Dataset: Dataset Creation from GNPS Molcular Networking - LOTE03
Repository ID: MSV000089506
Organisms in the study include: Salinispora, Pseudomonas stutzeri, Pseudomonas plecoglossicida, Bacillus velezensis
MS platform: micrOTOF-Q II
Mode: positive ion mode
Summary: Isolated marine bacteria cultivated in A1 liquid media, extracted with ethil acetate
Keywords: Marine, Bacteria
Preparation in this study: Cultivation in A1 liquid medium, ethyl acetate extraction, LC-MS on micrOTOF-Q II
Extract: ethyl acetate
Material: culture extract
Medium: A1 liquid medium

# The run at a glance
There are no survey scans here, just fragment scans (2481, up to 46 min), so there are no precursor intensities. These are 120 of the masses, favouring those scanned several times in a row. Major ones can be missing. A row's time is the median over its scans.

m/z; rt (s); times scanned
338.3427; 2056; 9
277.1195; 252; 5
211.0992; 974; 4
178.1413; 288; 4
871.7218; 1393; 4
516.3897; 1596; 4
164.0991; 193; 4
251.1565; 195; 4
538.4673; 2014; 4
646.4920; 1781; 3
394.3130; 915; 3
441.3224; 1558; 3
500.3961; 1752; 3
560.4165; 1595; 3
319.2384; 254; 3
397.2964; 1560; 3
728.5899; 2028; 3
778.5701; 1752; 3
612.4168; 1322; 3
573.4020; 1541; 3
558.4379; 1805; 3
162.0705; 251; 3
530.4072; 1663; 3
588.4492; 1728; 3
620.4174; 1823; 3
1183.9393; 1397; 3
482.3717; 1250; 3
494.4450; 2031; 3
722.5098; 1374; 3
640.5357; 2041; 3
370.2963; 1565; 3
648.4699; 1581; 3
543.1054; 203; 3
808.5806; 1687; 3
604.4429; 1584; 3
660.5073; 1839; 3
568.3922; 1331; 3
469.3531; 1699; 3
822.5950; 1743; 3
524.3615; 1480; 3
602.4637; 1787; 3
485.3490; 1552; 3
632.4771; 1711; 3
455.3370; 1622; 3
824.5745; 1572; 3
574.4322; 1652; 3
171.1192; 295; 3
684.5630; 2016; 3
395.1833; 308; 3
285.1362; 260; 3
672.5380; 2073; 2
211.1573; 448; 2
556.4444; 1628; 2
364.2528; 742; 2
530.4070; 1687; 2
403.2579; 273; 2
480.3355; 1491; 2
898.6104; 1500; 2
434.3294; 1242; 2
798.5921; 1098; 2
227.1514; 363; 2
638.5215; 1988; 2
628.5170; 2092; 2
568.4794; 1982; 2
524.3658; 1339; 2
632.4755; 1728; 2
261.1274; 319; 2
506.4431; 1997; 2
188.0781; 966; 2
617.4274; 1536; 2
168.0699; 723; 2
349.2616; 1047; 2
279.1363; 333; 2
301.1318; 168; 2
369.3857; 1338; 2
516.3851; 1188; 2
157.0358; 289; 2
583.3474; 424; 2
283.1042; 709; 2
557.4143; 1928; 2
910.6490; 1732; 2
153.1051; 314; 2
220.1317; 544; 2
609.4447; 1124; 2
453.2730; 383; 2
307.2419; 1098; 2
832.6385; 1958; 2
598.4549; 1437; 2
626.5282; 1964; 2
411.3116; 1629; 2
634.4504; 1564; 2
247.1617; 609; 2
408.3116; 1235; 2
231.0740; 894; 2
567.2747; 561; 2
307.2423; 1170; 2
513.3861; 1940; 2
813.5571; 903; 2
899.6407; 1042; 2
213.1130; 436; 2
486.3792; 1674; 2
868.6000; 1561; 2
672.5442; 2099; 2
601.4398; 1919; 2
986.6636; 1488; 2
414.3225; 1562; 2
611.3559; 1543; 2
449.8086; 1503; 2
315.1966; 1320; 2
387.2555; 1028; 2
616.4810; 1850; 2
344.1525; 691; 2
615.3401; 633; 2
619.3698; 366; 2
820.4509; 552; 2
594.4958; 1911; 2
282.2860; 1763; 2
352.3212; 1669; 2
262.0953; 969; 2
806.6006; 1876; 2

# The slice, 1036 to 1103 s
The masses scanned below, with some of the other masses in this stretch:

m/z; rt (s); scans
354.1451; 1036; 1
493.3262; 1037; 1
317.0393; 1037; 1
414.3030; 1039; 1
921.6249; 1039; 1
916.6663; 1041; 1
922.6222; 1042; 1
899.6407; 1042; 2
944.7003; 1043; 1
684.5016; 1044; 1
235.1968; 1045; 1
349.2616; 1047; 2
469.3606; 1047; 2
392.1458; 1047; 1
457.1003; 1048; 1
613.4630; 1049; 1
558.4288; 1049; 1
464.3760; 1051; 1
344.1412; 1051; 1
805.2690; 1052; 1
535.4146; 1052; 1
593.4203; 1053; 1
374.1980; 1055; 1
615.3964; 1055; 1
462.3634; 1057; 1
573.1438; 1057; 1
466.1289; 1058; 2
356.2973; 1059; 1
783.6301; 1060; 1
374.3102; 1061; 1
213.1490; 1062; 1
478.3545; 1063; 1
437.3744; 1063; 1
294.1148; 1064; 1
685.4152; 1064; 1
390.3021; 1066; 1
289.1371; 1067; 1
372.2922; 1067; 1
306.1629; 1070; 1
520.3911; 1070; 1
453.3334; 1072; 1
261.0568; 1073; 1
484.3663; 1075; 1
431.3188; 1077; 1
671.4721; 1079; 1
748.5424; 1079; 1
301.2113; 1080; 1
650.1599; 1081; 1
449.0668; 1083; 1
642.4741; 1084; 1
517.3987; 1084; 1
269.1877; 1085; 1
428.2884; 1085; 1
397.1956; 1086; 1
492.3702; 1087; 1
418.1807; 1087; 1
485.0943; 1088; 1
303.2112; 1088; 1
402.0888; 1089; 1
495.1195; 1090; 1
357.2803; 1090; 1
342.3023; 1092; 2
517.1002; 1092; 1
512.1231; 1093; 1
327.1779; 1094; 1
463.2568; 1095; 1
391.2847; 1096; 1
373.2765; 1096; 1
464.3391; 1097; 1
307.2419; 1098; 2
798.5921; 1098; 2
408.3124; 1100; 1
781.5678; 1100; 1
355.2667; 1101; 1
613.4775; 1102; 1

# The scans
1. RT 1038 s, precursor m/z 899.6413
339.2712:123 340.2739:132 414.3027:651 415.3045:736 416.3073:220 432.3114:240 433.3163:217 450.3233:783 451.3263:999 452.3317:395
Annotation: The ion is C52H87N2O10+. (p = 1.00).
Peaks: 450.3233: C26H44NO5+; 433.3163: C23H45O7+; 432.3114: C26H42NO4+; 414.3027: C26H40NO3+; 339.2712: C24H35O+

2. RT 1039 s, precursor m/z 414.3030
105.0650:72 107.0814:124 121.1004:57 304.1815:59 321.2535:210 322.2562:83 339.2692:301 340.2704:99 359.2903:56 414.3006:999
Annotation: Best ion formula, uncertain: C26H40NO3+. A better scan would help confirm this.

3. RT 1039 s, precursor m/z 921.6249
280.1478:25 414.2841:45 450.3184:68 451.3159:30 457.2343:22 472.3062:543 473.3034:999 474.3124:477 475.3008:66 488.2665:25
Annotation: Best ion formula, uncertain: C52H86N2NaO10+. (p = 0.89)

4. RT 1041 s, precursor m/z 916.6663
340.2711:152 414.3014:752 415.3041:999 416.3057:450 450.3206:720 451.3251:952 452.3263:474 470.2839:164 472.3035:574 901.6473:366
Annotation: The ion is C52H90N3O10+. This ion alone may not settle the call. (p = 0.93)

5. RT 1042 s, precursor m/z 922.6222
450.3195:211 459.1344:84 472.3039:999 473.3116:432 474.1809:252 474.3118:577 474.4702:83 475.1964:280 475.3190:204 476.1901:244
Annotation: Best ion formula, uncertain: C52H86N2NaO10+. What was isolated is the M+1 isotope of that ion. (p = 0.77)

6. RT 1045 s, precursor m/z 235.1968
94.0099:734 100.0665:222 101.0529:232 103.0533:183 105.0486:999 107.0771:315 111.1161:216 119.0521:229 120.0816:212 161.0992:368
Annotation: No formula scored well. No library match.

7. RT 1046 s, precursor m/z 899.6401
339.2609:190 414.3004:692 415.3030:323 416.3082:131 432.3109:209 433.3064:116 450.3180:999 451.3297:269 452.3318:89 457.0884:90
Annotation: The ion is C52H87N2O10+. (p = 1.00).
Peaks: 432.3109: C26H42NO4+; 414.3004: C26H40NO3+; 339.2609: C19H35N2O3+

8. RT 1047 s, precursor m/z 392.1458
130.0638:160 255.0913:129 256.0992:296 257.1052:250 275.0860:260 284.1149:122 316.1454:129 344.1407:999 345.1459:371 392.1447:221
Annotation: Losses from the precursor: CH4S to 344.1407. Ranked ion formulas (unconfirmed): C18H22N3O7+, score 0.35. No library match.

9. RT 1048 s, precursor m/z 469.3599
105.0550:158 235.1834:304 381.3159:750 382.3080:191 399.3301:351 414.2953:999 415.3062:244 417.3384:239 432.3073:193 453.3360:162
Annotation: No formula scored well. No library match.

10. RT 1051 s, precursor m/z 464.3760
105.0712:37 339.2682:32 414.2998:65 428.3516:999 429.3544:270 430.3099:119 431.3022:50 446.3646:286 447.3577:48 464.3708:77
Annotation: The ion is C28H50NO4+. (p = 0.99).
Peaks: 464.3708: C28H50NO4+ (precursor); 446.3646: C28H48NO3+ loss of H2O; 428.3516: C28H46NO2+ loss of 2 H2O

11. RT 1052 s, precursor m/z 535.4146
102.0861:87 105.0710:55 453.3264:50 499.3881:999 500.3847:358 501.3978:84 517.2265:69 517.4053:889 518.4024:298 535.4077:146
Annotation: C31H55N2O5+; most likely C31H54N2O5 as [M+H]+. No structure assigned. (p = 0.89).
Peaks: 535.4077: C31H55N2O5+ (precursor); 517.4053: C31H53N2O4+ loss of H2O; 499.3881: C31H51N2O3+ loss of 2 H2O; 105.0710: C8H9+
Ranked candidates for C31H54N2O5 [M+H]+: CC(=O)N(O)CCCCCNC(=O)CCC(C)C1CCC2C3C(O)CC4CC(O)CCC4(C)C3CCC12C (in silico), p=0.06; CC(=O)N(O)CCCCCNC(=O)CCC(C)C1CCC2C3CCC4CC(O)CCC4(C)C3CC(O)C12C (in silico), p=0.05; none of these, p=0.89

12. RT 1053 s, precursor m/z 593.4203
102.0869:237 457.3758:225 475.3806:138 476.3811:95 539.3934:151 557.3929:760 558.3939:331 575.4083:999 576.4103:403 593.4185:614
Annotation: Losses from the precursor: H2O to 575.4083, 2 H2O to 557.3929. Ranked ion formulas (unconfirmed): C33H57N2O7+, score 0.65. The first would be C33H56N2O7 as [M+H]+. Assuming C33H57N2O7+: fragment formulas: 575.4083 C33H55N2O6+, 557.3929 C33H53N2O5+, 539.3934 C31H55O7+, 475.3806 C30H51O4+, 457.3758 C29H49N2O2+. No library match.

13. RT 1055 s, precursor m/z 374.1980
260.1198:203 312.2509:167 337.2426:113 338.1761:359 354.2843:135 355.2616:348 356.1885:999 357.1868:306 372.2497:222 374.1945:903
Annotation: Best ion formula, uncertain: C21H28NO5+. (p = 0.57).
Peaks: 374.1945: C21H28NO5+ (precursor); 356.1885: C21H26NO4+ loss of H2O; 338.1761: C21H24NO3+ loss of 2 H2O

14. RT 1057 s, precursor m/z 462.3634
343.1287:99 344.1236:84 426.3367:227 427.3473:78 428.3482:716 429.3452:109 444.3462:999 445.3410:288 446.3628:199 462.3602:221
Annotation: Ranked ion formulas (unconfirmed): C28H48NO4+, score 0.14. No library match.

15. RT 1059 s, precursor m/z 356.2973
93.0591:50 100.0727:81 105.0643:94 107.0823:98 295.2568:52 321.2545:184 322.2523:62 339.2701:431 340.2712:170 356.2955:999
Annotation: Best ion formula, uncertain: C24H38NO+. (p = 0.75).
Peaks: 356.2955: C24H38NO+ (precursor); 339.2701: C24H35O+ loss of NH3; 322.2523: C23H32N+; 321.2545: C24H33+ loss of H2O + NH3

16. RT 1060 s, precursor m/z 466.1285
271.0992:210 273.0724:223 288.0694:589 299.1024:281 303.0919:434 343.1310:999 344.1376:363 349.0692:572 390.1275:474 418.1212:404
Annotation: Losses from the precursor: CH4S to 418.1212. Ranked ion formulas (unconfirmed): C20H24N3O8S+, score 0.15. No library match.

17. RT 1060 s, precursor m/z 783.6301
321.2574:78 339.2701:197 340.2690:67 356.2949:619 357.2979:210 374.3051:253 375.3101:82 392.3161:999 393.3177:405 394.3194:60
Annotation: Best ion formula, uncertain: C48H83N2O6+. (p = 0.64).
Peaks: 392.3161: C24H42NO3+; 374.3051: C24H40NO2+; 356.2949: C24H38NO+; 339.2701: C24H35O+

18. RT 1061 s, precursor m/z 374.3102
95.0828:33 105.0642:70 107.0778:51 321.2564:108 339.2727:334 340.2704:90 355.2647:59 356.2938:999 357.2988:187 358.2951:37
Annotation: The ion is C24H40NO2+. (p = 0.99).
Peaks: 356.2938: C24H38NO+ loss of H2O; 339.2727: C24H35O+ loss of H2O + NH3; 321.2564: C24H33+ loss of 2 H2O + NH3

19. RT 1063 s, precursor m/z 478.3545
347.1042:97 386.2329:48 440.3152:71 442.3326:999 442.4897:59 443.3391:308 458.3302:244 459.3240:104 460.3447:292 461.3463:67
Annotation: C28H48NO5+; most likely C28H47NO5 as [M+H]+. No structure assigned. (p = 0.81).
Peaks: 460.3447: C28H46NO4+ loss of H2O; 442.3326: C28H44NO3+ loss of 2 H2O

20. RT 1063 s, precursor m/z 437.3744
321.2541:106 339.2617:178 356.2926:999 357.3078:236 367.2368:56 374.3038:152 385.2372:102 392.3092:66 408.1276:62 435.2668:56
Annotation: Best ion formula, uncertain: C26H49N2O3+. (p = 0.85).
Peaks: 374.3038: C24H40NO2+; 357.3078: C20H41N2O3+ loss of C6H8; 356.2926: C24H38NO+; 339.2617: C19H35N2O3+ loss of C7H14; 321.2541: C19H33N2O2+

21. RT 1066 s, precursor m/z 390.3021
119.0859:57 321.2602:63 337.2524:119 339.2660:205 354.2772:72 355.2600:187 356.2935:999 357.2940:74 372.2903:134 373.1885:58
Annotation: Best ion formula, uncertain: C24H40NO3+.

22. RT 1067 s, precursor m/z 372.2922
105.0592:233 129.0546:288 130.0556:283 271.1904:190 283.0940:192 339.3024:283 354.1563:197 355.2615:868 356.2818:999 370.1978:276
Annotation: Best ion formula, uncertain: C24H38NO2+. A better scan would help confirm this.

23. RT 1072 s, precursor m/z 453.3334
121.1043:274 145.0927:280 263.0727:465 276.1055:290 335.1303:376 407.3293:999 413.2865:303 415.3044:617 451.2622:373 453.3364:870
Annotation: Losses from the precursor: CH2O2 to 407.3293. No formula scored well. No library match.

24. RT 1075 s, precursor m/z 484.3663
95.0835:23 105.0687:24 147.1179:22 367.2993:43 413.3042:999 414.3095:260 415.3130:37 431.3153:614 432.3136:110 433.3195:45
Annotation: C27H50NO6+; most likely C27H46O6 as [M+NH4]+. No structure assigned. (p = 0.91).
Peaks: 432.3136: C26H42NO4+; 431.3153: C27H43O4+ loss of 2 H2O + NH3; 413.3042: C27H41O3+; 367.2993: C26H39O+
Ranked candidates for C27H46O6 [M+NH4]+: CC(CCC(O)C(C)C(=O)O)C1CCC2C3C(O)CC4CC(O)CCC4(C)C3CC(O)C12C, p=0.29; CC(CCCC(C)(O)C(=O)O)C1CCC2C3C(O)CC4CC(O)CCC4(C)C3CC(O)C12C, p=0.09; CC(CC(O)CC(C)C1CCC2C3C(O)CC4CC(O)CCC4(C)C3CC(O)C12C)C(=O)O, p=0.08; CC(CCCC(C)C1CCC2C3C(O)C(O)C4CC(O)CCC4(C)C3CC(O)C12C)C(=O)O, p=0.07; CC(CCCC(CO)C(=O)O)C1CCC2C3C(O)CC4CC(O)CCC4(C)C3CC(O)C12C, p=0.05; none of these, p=0.42

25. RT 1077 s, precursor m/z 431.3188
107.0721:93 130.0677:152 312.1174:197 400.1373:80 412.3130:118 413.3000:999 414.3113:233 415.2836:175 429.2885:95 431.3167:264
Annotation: Appears at about the same time as scan 24, and the two masses fit one molecule, C27H46O6, as [M+NH4]+ there and [M+H-2H2O]+ here. So this ion is probably C27H43O4+.

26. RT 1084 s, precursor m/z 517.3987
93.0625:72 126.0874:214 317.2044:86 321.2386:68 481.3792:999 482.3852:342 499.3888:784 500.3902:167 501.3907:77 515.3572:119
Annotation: Losses from the precursor: H2O to 499.3888, 2 H2O to 481.3792. Ranked ion formulas (unconfirmed): C29H54N2NaO4+, score 0.24; C26H53N4O6+, score 0.22. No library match.

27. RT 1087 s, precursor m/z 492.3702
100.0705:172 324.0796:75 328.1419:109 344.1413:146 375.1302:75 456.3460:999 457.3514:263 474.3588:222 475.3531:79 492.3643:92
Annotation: C29H50NO5+; most likely C29H49NO5 as [M+H]+. No structure assigned. (p = 0.87).
Peaks: 492.3643: C29H50NO5+ (precursor); 474.3588: C29H48NO4+ loss of H2O; 456.3460: C29H46NO3+ loss of 2 H2O

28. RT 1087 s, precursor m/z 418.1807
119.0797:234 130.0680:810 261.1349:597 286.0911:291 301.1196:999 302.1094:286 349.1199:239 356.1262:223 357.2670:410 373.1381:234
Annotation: No formula scored well. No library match.

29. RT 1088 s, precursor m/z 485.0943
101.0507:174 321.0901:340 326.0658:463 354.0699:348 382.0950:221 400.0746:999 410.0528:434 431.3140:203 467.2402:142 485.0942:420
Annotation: Ranked ion formulas (unconfirmed): C14H22N4O13P+, score 0.10. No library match.

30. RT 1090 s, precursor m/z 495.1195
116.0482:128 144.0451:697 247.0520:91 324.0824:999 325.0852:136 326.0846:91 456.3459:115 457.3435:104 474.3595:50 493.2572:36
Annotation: Ranked ion formulas (unconfirmed): C20H23N4O9S+, score 0.13. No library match.

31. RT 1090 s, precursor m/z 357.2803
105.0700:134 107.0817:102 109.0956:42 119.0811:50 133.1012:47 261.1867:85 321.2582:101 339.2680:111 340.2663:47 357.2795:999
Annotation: Best ion formula, uncertain: C24H37O2+.

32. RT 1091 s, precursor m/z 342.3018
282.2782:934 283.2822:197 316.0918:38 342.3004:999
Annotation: C20H40NO3+; most likely C20H39NO3 as [M+H]+. No structure assigned. A better scan would help confirm this. (p = 0.72).
Peaks: 342.3004: C20H40NO3+ (precursor); 282.2782: C18H36NO+ loss of C2H4O2

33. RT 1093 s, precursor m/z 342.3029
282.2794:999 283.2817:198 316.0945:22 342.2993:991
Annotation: C20H40NO3+; most likely C20H39NO3 as [M+H]+. No structure assigned. (p = 0.77).
Peaks: 342.2993: C20H40NO3+ (precursor); 282.2794: C18H36NO+ loss of C2H4O2

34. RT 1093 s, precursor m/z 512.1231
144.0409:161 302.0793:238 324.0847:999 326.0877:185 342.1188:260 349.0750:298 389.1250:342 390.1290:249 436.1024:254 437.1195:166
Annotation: No formula scored well. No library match.

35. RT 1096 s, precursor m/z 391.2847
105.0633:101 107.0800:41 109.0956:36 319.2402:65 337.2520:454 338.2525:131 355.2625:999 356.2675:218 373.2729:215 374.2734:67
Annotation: The ion is C24H39O4+. (p = 1.00).
Peaks: 373.2729: C24H37O3+ loss of H2O; 355.2625: C24H35O2+ loss of 2 H2O; 337.2520: C24H33O+ loss of 3 H2O; 319.2402: C24H31+

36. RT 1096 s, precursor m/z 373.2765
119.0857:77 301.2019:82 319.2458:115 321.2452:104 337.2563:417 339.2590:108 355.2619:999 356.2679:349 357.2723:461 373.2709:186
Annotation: The ion is C24H37O3+. (p = 0.97).
Peaks: 373.2709: C24H37O3+ (precursor); 355.2619: C24H35O2+ loss of H2O; 337.2563: C24H33O+ loss of 2 H2O; 321.2452: C20H33O3+ loss of C4H4; 319.2458: C24H31+ loss of 3 H2O; 119.0857: C9H11+

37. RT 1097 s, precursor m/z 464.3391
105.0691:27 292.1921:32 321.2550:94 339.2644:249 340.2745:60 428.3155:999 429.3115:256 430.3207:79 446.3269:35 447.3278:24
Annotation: Likely CC(CCC(=O)NCCC(=O)O)C1CCC2C3CCC4CC(O)CCC4(C)C3CC(O)C12C or a close isomer (C27H45NO5, [M+H]+). (p = 0.74).
Peaks: 428.3155: C27H42NO3+ loss of 2 H2O; 321.2550: C24H33+

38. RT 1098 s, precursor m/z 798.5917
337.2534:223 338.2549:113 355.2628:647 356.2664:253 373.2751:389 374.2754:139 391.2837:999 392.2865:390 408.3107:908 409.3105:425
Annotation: The ion is C48H80NO8+. This ion alone may not settle the call. (p = 0.93).
Peaks: 409.3105: C28H41O2+; 408.3107: C24H42NO4+; 391.2837: C24H39O4+; 373.2751: C24H37O3+; 355.2628: C24H35O2+; 338.2549: C16H36NO6+; 337.2534: C24H33O+

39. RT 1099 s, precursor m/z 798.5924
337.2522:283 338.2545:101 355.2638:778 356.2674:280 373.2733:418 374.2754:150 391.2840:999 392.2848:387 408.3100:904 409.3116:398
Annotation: The ion is C48H80NO8+. This ion alone may not settle the call. (p = 0.93).
Peaks: 408.3100: C24H42NO4+; 391.2840: C24H39O4+; 373.2733: C24H37O3+; 355.2638: C24H35O2+; 337.2522: C24H33O+

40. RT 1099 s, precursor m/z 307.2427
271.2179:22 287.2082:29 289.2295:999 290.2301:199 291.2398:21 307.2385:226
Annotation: Best ion formula, uncertain: C16H36O3P+. (p = 0.66)

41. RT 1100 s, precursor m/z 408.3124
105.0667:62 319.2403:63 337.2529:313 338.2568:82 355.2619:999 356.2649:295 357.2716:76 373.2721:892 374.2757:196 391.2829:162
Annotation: C24H42NO4+; most likely C24H38O4 as [M+NH4]+. No structure assigned. (p = 0.98).
Peaks: 391.2829: C24H39O4+ loss of NH3; 373.2721: C24H37O3+ loss of H2O + NH3; 355.2619: C24H35O2+ loss of 2 H2O + NH3; 337.2529: C24H33O+; 319.2403: C24H31+

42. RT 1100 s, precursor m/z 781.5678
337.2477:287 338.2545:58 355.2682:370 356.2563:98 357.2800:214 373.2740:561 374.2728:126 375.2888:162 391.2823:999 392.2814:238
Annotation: Appears at about the same time as scan 41, and together they fit one molecule, C24H38O4, as [M+NH4]+ there and [2M+H]+ here. The ion is then C48H77O8+.
Peaks: 391.2823: C24H39O4+; 375.2888: C24H39O3+; 373.2740: C24H37O3+; 357.2800: C24H37O2+

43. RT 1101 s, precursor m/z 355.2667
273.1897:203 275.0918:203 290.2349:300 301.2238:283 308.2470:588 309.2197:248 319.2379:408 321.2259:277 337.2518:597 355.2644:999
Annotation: The ion is C24H35O2+. Possibly formed in the source. Much of the strong signal is not assigned to this ion.

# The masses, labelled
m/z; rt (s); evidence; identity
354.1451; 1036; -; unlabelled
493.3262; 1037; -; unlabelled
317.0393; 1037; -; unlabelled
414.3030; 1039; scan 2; tentatively C26H40NO3+
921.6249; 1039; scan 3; tentatively C52H86N2NaO10+
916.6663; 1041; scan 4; probably C52H90N3O10+
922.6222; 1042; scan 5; perhaps an isotope peak of C52H86N2NaO10+
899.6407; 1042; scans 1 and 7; C52H87N2O10+
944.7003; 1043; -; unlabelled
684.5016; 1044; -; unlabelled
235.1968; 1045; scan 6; unlabelled
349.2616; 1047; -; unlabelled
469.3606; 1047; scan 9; unlabelled
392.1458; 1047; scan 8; unlabelled
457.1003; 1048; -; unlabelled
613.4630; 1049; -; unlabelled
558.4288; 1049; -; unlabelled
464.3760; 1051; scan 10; C28H50NO4+
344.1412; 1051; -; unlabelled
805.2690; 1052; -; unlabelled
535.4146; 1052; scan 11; probably C31H54N2O5 [M+H]+
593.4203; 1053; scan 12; unlabelled
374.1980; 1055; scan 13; tentatively C21H28NO5+
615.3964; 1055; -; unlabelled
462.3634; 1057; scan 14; unlabelled
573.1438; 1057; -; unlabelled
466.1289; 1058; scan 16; unlabelled
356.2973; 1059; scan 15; tentatively C24H38NO+
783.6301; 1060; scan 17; tentatively C48H83N2O6+
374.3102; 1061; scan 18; C24H40NO2+
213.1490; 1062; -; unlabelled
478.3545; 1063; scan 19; probably C28H47NO5 [M+H]+
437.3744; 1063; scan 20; tentatively C26H49N2O3+
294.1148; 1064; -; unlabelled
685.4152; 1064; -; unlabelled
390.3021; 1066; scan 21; tentatively C24H40NO3+
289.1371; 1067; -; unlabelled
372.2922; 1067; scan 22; tentatively C24H38NO2+
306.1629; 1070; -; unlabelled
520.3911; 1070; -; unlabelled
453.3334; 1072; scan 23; unlabelled
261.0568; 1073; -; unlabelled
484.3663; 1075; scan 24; probably C27H46O6 [M+NH4]+
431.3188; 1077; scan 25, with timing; probably [M+H-2H2O]+ of the molecule that gives 484.3663 (C27H46O6)
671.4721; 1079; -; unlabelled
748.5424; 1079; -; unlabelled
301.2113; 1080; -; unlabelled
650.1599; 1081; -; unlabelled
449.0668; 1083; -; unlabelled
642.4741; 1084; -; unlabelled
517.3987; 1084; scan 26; unlabelled
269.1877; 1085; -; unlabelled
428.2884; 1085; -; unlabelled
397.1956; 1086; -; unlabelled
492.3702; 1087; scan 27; probably C29H49NO5 [M+H]+
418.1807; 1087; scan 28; unlabelled
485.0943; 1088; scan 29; unlabelled
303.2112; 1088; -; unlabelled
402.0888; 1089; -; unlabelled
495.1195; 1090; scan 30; unlabelled
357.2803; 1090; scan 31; tentatively C24H37O2+
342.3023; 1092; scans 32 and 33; probably C20H39NO3 [M+H]+
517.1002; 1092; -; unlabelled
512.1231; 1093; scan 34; unlabelled
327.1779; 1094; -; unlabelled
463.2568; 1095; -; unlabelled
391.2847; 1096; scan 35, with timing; probably [M+H]+ of the molecule that gives 408.3124 (C24H38O4)
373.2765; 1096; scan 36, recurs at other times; C24H37O3+ (perhaps background, or a peak's tail)
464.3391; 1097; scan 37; likely CC(CCC(=O)NCCC(=O)O)C1CCC2C3CCC4CC(O)CCC4(C)C3CC(O)C12C or an isomer, C27H45NO5 [M+H]+
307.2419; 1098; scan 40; tentatively C16H36O3P+
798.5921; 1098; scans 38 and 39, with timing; probably [2M+NH4]+ of the molecule that gives 408.3124 (C24H38O4)
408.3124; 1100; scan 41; probably C24H38O4 [M+NH4]+
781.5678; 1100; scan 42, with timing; probably [2M+H]+ of the molecule that gives 408.3124 (C24H38O4)
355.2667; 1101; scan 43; probably C24H35O2+ (the spectrum may be mixed)
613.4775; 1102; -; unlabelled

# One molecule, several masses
- At 1075 s, 2 masses probably come from one molecule, C27H46O6: 484.3663 [M+NH4]+ and 431.3188 [M+H-2H2O]+.
- At 1100 s, 4 masses probably come from one molecule, C24H38O4: 408.3124 [M+NH4]+, 391.2847 [M+H]+, 781.5678 [2M+H]+ and 798.5921 [2M+NH4]+.